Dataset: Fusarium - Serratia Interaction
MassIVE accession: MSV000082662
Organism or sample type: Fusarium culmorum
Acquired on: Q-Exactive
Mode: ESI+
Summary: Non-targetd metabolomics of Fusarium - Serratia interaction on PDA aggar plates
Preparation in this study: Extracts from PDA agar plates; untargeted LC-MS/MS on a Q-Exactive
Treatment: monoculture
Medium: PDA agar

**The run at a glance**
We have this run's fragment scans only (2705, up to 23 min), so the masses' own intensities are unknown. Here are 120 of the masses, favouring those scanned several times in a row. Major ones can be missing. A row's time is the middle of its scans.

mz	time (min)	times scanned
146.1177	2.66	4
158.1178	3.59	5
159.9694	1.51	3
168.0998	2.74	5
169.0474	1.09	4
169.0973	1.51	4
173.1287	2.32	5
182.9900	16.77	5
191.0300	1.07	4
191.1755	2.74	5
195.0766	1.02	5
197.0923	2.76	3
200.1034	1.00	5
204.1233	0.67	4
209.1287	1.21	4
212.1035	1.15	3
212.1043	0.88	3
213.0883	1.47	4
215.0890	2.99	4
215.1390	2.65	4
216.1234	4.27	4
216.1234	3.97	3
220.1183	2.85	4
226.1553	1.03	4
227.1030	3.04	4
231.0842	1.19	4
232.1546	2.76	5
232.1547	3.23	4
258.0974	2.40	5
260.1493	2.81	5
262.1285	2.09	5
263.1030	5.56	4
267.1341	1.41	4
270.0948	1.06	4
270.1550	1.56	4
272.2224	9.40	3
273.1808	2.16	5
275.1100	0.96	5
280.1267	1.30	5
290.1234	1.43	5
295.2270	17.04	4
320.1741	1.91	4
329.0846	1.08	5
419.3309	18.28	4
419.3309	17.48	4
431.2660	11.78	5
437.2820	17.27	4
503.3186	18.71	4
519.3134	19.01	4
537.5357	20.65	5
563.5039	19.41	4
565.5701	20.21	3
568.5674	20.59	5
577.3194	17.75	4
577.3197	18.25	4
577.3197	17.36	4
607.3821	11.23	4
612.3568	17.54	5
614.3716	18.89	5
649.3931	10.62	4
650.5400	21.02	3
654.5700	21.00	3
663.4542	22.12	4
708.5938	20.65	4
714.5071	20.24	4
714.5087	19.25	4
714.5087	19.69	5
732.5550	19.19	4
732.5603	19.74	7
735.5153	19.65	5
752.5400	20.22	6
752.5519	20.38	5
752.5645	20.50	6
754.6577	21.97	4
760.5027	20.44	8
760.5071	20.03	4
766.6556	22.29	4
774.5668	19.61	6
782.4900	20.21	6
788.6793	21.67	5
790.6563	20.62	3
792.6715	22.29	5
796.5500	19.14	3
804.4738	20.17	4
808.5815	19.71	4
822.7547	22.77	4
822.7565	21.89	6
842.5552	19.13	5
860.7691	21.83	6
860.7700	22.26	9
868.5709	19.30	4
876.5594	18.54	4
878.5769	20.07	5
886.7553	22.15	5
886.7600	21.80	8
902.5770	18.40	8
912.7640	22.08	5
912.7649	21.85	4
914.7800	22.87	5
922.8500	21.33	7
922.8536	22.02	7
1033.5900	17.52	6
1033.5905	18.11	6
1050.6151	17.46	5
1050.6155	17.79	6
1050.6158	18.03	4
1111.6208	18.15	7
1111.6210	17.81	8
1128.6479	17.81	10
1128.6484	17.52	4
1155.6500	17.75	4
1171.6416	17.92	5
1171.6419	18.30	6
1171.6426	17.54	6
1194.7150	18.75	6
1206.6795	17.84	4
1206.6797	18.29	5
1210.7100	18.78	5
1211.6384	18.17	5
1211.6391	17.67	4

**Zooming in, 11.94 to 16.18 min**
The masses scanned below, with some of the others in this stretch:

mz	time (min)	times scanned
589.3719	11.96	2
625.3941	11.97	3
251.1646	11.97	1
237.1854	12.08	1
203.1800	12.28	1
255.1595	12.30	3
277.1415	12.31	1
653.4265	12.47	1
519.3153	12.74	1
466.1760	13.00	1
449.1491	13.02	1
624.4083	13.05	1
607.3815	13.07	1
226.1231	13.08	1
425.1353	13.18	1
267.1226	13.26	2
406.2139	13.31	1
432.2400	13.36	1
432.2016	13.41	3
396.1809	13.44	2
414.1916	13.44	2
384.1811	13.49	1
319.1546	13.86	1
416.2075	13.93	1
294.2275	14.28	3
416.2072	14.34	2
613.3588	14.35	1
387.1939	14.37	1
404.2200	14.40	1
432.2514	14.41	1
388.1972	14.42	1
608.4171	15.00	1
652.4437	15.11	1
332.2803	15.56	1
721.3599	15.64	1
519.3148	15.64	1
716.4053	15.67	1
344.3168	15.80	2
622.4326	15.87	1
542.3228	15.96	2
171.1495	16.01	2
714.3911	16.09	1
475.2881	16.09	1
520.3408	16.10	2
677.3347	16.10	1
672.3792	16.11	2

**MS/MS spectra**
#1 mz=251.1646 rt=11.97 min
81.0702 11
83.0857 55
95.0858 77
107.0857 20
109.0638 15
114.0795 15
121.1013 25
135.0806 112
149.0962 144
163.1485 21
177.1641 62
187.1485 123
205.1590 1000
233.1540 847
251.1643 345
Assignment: Level 3: related to the [M+H]+ ion of 3,4-Dimethyl-5-pentyl-2-furanpropanoic acid, CCCCCc1oc(CCC(=O)O)c(C)c1C, with +C (+12.0000 Da). Likely C15H22O3, observed as [M+H]+. The link is tentative.
Annotated peaks: 251.1643 precursor; 233.1540 C15H21O2+; 205.1590 C14H21O+; 187.1485 C14H19+; 149.0962 C10H13O+; 135.0806 C9H11O+; 121.1013 C9H13+; 107.0857 C8H11+; 95.0858 C7H11+; 83.0857 C6H11+; 81.0702 C6H9+

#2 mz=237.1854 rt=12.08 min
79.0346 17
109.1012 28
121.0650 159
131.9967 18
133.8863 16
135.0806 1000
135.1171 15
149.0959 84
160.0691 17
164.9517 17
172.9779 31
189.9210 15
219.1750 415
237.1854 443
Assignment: Likely formula C15H24O2 ([M+H]+, ion C15H25O2+).
Annotated peaks: 237.1854 precursor; 219.1750 C15H23O+; 149.0959 C10H13O+; 135.0806 C9H11O+; 121.0650 C8H9O+

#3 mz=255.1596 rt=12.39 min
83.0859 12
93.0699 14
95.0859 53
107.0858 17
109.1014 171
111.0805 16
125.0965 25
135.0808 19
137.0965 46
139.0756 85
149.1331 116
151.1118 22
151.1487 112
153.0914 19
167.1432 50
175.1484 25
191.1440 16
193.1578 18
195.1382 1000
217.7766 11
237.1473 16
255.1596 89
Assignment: Composition C14H23O4+; not identified further.
Annotated peaks: 255.1596 precursor; 195.1382 C12H19O2+; 167.1432 C11H19O+; 151.1487 C11H19+; 149.1331 C11H17+; 139.0756 C8H11O2+; 137.0965 C9H13O+; 109.1014 C8H13+; 95.0859 C7H11+

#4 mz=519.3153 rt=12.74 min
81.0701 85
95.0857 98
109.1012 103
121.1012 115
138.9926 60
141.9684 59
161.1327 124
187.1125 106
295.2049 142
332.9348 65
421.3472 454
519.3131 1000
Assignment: Fragments with one fitting formula: 161.1327 C12H17+, 121.1012 C9H13+, 109.1012 C8H13+, 95.0857 C7H11+, 81.0701 C6H9+.

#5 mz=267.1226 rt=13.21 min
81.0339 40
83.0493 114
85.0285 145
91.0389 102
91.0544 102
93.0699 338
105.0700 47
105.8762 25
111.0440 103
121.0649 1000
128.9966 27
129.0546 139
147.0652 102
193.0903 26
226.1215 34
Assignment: Composition C14H19O5+; not identified further.
Chance of each structure for C14H20O6 [M+H-H2O]+: Cc1ccc(C2OC(CO)C(O)C(C(O)CO)O2)cc1 0.06; Cc1ccc(C2OCC(O)C(C(O)C(O)CO)O2)cc1 0.06; not listed 0.88
Annotated peaks: 147.0652 C6H11O4+; 129.0546 C6H9O3+; 121.0649 C8H9O+; 111.0440 C6H7O2+; 105.0700 C8H9+; 93.0699 C7H9+; 91.0544 C7H7+; 91.0389 C3H7O3+; 85.0285 C4H5O2+; 83.0493 C5H7O+

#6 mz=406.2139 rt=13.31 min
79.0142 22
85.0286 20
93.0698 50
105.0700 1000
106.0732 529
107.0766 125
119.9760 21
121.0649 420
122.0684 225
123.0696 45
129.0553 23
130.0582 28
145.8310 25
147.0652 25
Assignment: Tentative composition C24H28N3O3+.
Annotated peaks: 121.0649 C8H9O+; 105.0700 C8H9+; 93.0698 C7H9+

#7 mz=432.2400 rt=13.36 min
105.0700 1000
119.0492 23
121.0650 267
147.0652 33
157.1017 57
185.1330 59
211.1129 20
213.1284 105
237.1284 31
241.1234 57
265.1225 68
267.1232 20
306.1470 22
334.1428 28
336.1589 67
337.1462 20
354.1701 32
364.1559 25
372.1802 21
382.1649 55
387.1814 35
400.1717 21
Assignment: Likely formula C24H30O6 ([M+NH4]+, ion C24H34NO6+).
Annotated peaks: 336.1589 C21H22NO3+; 241.1234 C16H17O2+; 213.1284 C15H17O+; 185.1330 C14H17+; 157.1017 C12H13+; 121.0650 C8H9O+; 105.0700 C8H9+

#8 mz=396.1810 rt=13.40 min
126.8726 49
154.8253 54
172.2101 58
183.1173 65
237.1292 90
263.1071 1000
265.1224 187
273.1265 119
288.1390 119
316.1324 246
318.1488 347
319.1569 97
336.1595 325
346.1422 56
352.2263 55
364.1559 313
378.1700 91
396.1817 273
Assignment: Composition C23H26NO5+; not identified further.
Annotated peaks: 396.1817 precursor; 378.1700 C23H24NO4+; 364.1559 C22H22NO4+; 346.1422 C22H20NO3+; 336.1595 C21H22NO3+; 318.1488 C21H20NO2+; 316.1324 C21H18NO2+; 288.1390 C20H18NO+; 273.1265 C20H17O+; 265.1224 C18H17O2+; 263.1071 C18H15O2+; 183.1173 C14H15+

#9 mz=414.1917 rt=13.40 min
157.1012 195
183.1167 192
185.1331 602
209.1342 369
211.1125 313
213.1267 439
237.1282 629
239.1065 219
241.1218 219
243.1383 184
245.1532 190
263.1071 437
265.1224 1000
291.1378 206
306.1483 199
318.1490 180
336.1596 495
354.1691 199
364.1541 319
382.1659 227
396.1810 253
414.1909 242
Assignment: Composition C23H28NO6+; not identified further.
Annotated peaks: 414.1909 precursor; 396.1810 C23H26NO5+; 382.1659 C22H24NO5+; 364.1541 C22H22NO4+; 354.1691 C21H24NO4+; 336.1596 C21H22NO3+; 318.1490 C21H20NO2+; 306.1483 C20H20NO2+; 291.1378 C20H19O2+; 265.1224 C18H17O2+; 263.1071 C18H15O2+; 245.1532 C16H21O2+; 243.1383 C16H19O2+; 241.1218 C16H17O2+; 239.1065 C16H15O2+; 237.1282 C17H17O+; 213.1267 C15H17O+; 211.1125 C15H15O+; 185.1331 C14H17+; 183.1167 C14H15+; 157.1012 C12H13+

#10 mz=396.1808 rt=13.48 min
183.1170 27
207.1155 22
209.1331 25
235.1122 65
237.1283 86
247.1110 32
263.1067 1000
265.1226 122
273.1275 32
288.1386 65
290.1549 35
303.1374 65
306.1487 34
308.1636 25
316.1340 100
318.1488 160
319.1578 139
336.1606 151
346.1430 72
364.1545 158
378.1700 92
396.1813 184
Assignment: Composition C23H26NO5+; not identified further.
Annotated peaks: 396.1813 precursor; 378.1700 C23H24NO4+; 364.1545 C22H22NO4+; 346.1430 C22H20NO3+; 336.1606 C21H22NO3+; 319.1578 C21H21NO2+•; 318.1488 C21H20NO2+; 316.1340 C21H18NO2+; 303.1374 C21H19O2+; 288.1386 C20H18NO+; 265.1226 C18H17O2+; 263.1067 C18H15O2+; 237.1283 C17H17O+; 235.1122 C17H15O+

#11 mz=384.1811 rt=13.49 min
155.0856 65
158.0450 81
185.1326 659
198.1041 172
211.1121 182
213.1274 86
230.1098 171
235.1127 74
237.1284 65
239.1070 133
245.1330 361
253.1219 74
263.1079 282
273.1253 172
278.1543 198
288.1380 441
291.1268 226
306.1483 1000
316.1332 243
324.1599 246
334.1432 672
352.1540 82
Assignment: Composition C22H26NO5+; not identified further.
Annotated peaks: 352.1540 C21H22NO4+; 334.1432 C21H20NO3+; 324.1599 C20H22NO3+; 316.1332 C21H18NO2+; 306.1483 C20H20NO2+; 291.1268 C19H17NO2+•; 288.1380 C20H18NO+; 278.1543 C19H20NO+; 263.1079 C18H15O2+; 253.1219 C17H17O2+; 245.1330 C19H17+; 239.1070 C16H15O2+; 237.1284 C17H17O+; 235.1127 C17H15O+; 230.1098 C18H14+•; 213.1274 C15H17O+; 211.1121 C15H15O+; 198.1041 C14H14O+•; 185.1326 C14H17+; 158.0450 C6H8NO4+; 155.0856 C12H11+

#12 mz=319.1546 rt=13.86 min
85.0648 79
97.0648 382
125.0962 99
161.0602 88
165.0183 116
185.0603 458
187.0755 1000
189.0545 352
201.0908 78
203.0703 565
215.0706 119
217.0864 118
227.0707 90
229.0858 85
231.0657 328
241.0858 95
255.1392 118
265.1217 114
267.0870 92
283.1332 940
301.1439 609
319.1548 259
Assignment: Likely formula C18H22O5 ([M+H]+, ion C18H23O5+).
Chance of each structure for C18H22O5 [M+H]+: Zearalenone, CC1CCCC(=O)CCCC=Cc2cc(O)cc(O)c2C(=O)O1 0.23; CC1CCCC(=O)CCCC=Cc2c(O)cc(O)cc2C(=O)O1 0.22; CC1CCCC(=O)CCCC=Cc2cc(O)c(O)cc2C(=O)O1 0.03; not listed 0.52
Annotated peaks: 319.1548 precursor; 301.1439 C18H21O4+; 283.1332 C18H19O3+; 265.1217 C18H17O2+; 255.1392 C17H19O2+; 241.0858 C15H13O3+; 231.0657 C13H11O4+; 229.0858 C14H13O3+; 217.0864 C13H13O3+; 215.0706 C13H11O3+; 203.0703 C12H11O3+; 201.0908 C13H13O2+; 189.0545 C11H9O3+; 187.0755 C12H11O2+; 185.0603 C12H9O2+; 165.0183 C8H5O4+; 161.0602 C10H9O2+; 125.0962 C8H13O+; 97.0648 C6H9O+; 85.0648 C5H9O+

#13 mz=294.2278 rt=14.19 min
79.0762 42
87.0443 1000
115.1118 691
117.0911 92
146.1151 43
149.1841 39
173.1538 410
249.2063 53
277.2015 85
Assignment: Likely formula C14H28O5 ([M+NH4]+, ion C14H32NO5+).
Chance of each structure for C14H28O5 [M+NH4]+: 2-[2-(2-butoxypropoxy)propoxy]propyl formate, CCCCOC(C)COC(C)COC(C)COC=O 0.09; CCCCOCC(C)OCC(C)OCC(C)OC=O (in silico) 0.07; CCCCOCCCOCCCOCCCOC=O (in silico) 0.03; 2-[2-(2-butan-2-yloxypropoxy)propoxy]propyl formate, CCC(C)OC(C)COC(C)COC(C)COC=O 0.03; not listed 0.78
Annotated peaks: 277.2015 C14H29O5+; 249.2063 C13H29O4+; 173.1538 C10H21O2+; 117.0911 C6H13O2+; 115.1118 C7H15O+; 87.0443 C4H7O2+

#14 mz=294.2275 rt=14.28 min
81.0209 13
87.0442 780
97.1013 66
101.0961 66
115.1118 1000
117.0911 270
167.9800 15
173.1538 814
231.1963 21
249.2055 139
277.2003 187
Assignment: Likely formula C14H28O5 ([M+NH4]+, ion C14H32NO5+).
Chance of each structure for C14H28O5 [M+NH4]+: 2-[2-(2-butoxypropoxy)propoxy]propyl formate, CCCCOC(C)COC(C)COC(C)COC=O 0.09; CCCCOCC(C)OCC(C)OCC(C)OC=O (in silico) 0.07; CCCCOCCCOCCCOCCCOC=O (in silico) 0.03; 2-[2-(2-butan-2-yloxypropoxy)propoxy]propyl formate, CCC(C)OC(C)COC(C)COC(C)COC=O 0.03; not listed 0.78
Annotated peaks: 277.2003 C14H29O5+; 249.2055 C13H29O4+; 173.1538 C10H21O2+; 117.0911 C6H13O2+; 115.1118 C7H15O+; 101.0961 C6H13O+; 97.1013 C7H13+; 87.0442 C4H7O2+

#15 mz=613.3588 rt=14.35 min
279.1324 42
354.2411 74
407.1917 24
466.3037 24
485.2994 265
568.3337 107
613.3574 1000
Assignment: Likely formula C31H50N4O7 ([M+Na]+, ion C31H50N4NaO7+).
Annotated peaks: 613.3574 precursor; 568.3337 C30H47N3NaO6+; 466.3037 C26H41N3NaO3+; 354.2411 C21H33NNaO2+; 279.1324 C12H20N2NaO4+

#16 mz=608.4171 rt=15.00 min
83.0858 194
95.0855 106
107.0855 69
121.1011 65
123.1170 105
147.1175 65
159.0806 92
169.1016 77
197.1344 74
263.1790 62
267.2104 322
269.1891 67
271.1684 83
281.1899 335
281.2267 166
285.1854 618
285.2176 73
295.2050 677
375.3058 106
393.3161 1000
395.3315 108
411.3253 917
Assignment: Tentative composition C34H58NO8+.
Annotated peaks: 411.3253 C28H43O2+; 395.3315 C28H43O+; 295.2050 C21H27O+; 285.1854 C19H25O2+; 281.2267 C21H29+; 281.1899 C20H25O+; 271.1684 C18H23O2+; 269.1891 C19H25O+; 267.2104 C20H27+; 263.1790 C20H23+; 169.1016 C13H13+; 159.0806 C11H11O+; 147.1175 C11H15+; 123.1170 C9H15+; 121.1011 C9H13+; 107.0855 C8H11+; 95.0855 C7H11+; 83.0858 C6H11+

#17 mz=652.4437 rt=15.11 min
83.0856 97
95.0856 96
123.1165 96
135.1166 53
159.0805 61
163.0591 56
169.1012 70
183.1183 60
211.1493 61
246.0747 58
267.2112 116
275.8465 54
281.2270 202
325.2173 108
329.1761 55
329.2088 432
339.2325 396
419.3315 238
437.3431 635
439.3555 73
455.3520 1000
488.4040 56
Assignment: Tentative composition C36H62NO9+.
Annotated peaks: 455.3520 C30H47O3+; 439.3555 C30H47O2+; 339.2325 C23H31O2+; 329.1761 C20H25O4+; 325.2173 C22H29O2+; 281.2270 C21H29+; 267.2112 C20H27+; 211.1493 C16H19+; 169.1012 C13H13+; 159.0805 C11H11O+; 135.1166 C10H15+; 123.1165 C9H15+; 95.0856 C7H11+; 83.0856 C6H11+

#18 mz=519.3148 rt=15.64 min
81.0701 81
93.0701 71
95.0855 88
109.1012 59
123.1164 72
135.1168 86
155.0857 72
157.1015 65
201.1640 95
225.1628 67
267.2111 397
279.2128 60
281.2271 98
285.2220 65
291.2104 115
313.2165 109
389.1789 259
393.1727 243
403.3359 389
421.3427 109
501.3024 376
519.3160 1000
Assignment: Mass differences fit H2O to 501.3024. Fragments with one fitting formula: 157.1015 C12H13+, 155.0857 C12H11+, 135.1168 C10H15+, 123.1164 C9H15+, 109.1012 C8H13+, 95.0855 C7H11+, 93.0701 C7H9+, 81.0701 C6H9+.

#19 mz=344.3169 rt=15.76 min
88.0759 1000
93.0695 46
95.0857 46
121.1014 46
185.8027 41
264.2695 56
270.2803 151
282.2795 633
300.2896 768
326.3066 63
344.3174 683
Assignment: Composition C20H42NO3+; not identified further.
Annotated peaks: 344.3174 precursor; 326.3066 C20H40NO2+; 300.2896 C18H38NO2+; 282.2795 C18H36NO+; 270.2803 C17H36NO+; 264.2695 C18H34N+; 121.1014 C9H13+; 95.0857 C7H11+; 93.0695 C7H9+; 88.0759 C4H10NO+

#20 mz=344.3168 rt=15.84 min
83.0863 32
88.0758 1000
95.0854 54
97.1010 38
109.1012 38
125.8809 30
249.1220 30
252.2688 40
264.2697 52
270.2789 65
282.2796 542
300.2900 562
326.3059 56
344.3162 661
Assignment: Composition C20H42NO3+; not identified further.
Annotated peaks: 344.3162 precursor; 326.3059 C20H40NO2+; 300.2900 C18H38NO2+; 282.2796 C18H36NO+; 270.2789 C17H36NO+; 264.2697 C18H34N+; 252.2688 C17H34N+; 95.0854 C7H11+; 88.0758 C4H10NO+

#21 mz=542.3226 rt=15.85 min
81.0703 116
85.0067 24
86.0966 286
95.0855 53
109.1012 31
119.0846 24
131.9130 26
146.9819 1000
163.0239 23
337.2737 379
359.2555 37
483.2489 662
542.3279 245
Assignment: Likely formula C26H50NO7P ([M+Na]+, ion C26H50NNaO7P+). Class: Glycerophospholipids.
Annotated peaks: 542.3279 precursor; 483.2489 C23H41NaO7P+; 337.2737 C21H37O3+; 146.9819 C2H5NaO4P+; 95.0855 C7H11+; 86.0966 C5H12N+; 81.0703 C6H9+

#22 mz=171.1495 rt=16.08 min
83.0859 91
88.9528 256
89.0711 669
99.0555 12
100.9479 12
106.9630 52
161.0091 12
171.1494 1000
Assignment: Likely formula C9H18N2O ([M+H]+, ion C9H19N2O+).
Chance of each structure for C9H18N2O [M+H]+: 2-amino-N-cyclohexylpropanamide, CC(N)C(=O)NC1CCCCC1 0.08; 2-(methylamino)-N-(1-methylcyclopentyl)acetamide, CNCC(=O)NC1(C)CCCC1 0.04; 1-Cyclohexyl-3-ethylurea, CCNC(=O)NC1CCCCC1 0.04; not listed 0.84
Annotated peaks: 171.1494 precursor; 89.0711 C3H9N2O+; 83.0859 C6H11+

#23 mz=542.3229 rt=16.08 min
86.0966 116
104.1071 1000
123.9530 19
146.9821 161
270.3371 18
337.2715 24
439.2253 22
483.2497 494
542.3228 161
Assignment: Likely formula C26H50NO7P ([M+Na]+, ion C26H50NNaO7P+). Class: Glycerophospholipids.
Annotated peaks: 542.3228 precursor; 483.2497 C23H41NaO7P+; 146.9821 C2H5NaO4P+; 104.1071 C5H14NO+; 86.0966 C5H12N+

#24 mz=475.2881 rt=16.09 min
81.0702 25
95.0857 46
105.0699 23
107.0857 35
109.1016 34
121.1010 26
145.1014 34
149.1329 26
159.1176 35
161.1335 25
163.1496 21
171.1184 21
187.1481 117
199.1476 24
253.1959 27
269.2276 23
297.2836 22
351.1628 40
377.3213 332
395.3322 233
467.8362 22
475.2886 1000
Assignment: Composition C28H43O4S+; not identified further. Class: Steroids and steroid derivatives.
Annotated peaks: 475.2886 precursor; 395.3322 C28H43O+; 377.3213 C28H41+; 351.1628 C19H27O4S+; 269.2276 C20H29+; 253.1959 C19H25+; 199.1476 C15H19+; 187.1481 C14H19+; 161.1335 C12H17+; 159.1176 C12H15+; 149.1329 C11H17+; 145.1014 C11H13+; 121.1010 C9H13+; 109.1016 C8H13+; 107.0857 C8H11+; 105.0699 C8H9+; 95.0857 C7H11+; 81.0702 C6H9+

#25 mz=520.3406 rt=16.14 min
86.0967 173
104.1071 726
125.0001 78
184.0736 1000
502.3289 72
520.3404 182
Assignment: lysophosphatidylcholine; LPC 18:2; C26H50NO7P; [M+H]+.
Annotated peaks: 520.3404 precursor; 502.3289 C26H49NO6P+; 184.0736 C5H15NO4P+; 125.0001 C2H6O4P+; 104.1071 C5H14NO+; 86.0967 C5H12N+

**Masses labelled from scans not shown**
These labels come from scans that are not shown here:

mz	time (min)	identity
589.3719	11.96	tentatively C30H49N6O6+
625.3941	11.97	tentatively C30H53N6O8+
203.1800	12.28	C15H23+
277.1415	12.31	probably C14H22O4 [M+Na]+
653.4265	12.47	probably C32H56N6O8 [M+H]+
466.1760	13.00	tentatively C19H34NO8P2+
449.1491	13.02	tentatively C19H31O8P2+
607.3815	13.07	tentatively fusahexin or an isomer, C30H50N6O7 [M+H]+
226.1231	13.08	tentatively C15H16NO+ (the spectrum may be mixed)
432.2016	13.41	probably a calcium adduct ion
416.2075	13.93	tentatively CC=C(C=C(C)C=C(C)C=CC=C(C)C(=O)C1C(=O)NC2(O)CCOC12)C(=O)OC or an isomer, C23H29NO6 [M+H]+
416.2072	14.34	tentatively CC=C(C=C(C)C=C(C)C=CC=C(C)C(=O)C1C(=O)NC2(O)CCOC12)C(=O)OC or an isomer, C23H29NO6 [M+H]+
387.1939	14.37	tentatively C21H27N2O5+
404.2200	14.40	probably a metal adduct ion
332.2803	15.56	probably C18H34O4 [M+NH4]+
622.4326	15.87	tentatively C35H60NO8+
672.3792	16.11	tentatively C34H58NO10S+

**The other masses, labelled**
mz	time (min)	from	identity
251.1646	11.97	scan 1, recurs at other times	probably C15H22O3 [M+H]+ (perhaps background, or a peak's tail)
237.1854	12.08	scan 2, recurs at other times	probably C15H24O2 [M+H]+ (perhaps background, or a peak's tail)
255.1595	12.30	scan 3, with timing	probably [M+H]+ of the molecule that gives 277.1415 (C14H22O4)
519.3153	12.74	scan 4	unknown
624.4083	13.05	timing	probably [M+NH4]+ of the molecule that gives 607.3815 (tentatively fusahexin or an isomer)
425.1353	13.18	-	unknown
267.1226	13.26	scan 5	C14H19O5+
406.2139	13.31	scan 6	tentatively C24H28N3O3+
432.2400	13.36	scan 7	probably C24H30O6 [M+NH4]+
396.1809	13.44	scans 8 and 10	C23H26NO5+
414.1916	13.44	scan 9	C23H28NO6+
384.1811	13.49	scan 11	C22H26NO5+
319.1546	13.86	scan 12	probably C18H22O5 [M+H]+
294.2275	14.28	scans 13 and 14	probably C14H28O5 [M+NH4]+
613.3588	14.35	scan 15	probably C31H50N4O7 [M+Na]+
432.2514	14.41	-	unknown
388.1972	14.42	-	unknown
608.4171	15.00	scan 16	tentatively C34H58NO8+
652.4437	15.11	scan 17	tentatively C36H62NO9+
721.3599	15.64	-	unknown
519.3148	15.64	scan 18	unknown
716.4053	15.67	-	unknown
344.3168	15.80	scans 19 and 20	C20H42NO3+
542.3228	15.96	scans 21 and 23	probably C26H50NO7P [M+Na]+
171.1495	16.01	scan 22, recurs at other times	probably C9H18N2O [M+H]+ (perhaps background, or a peak's tail)
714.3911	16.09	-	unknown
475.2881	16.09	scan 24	C28H43O4S+
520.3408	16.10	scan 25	LPC 18:2, C26H50NO7P [M+H]+
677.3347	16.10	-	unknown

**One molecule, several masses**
- At 12.31 min, 2 masses probably come from one molecule, C14H22O4: 277.1415 [M+Na]+ and 255.1595 [M+H]+.
- At 13.07 min, 2 masses probably come from one molecule, tentatively fusahexin or an isomer (C30H50N6O7): 607.3815 [M+H]+ and 624.4083 [M+NH4]+.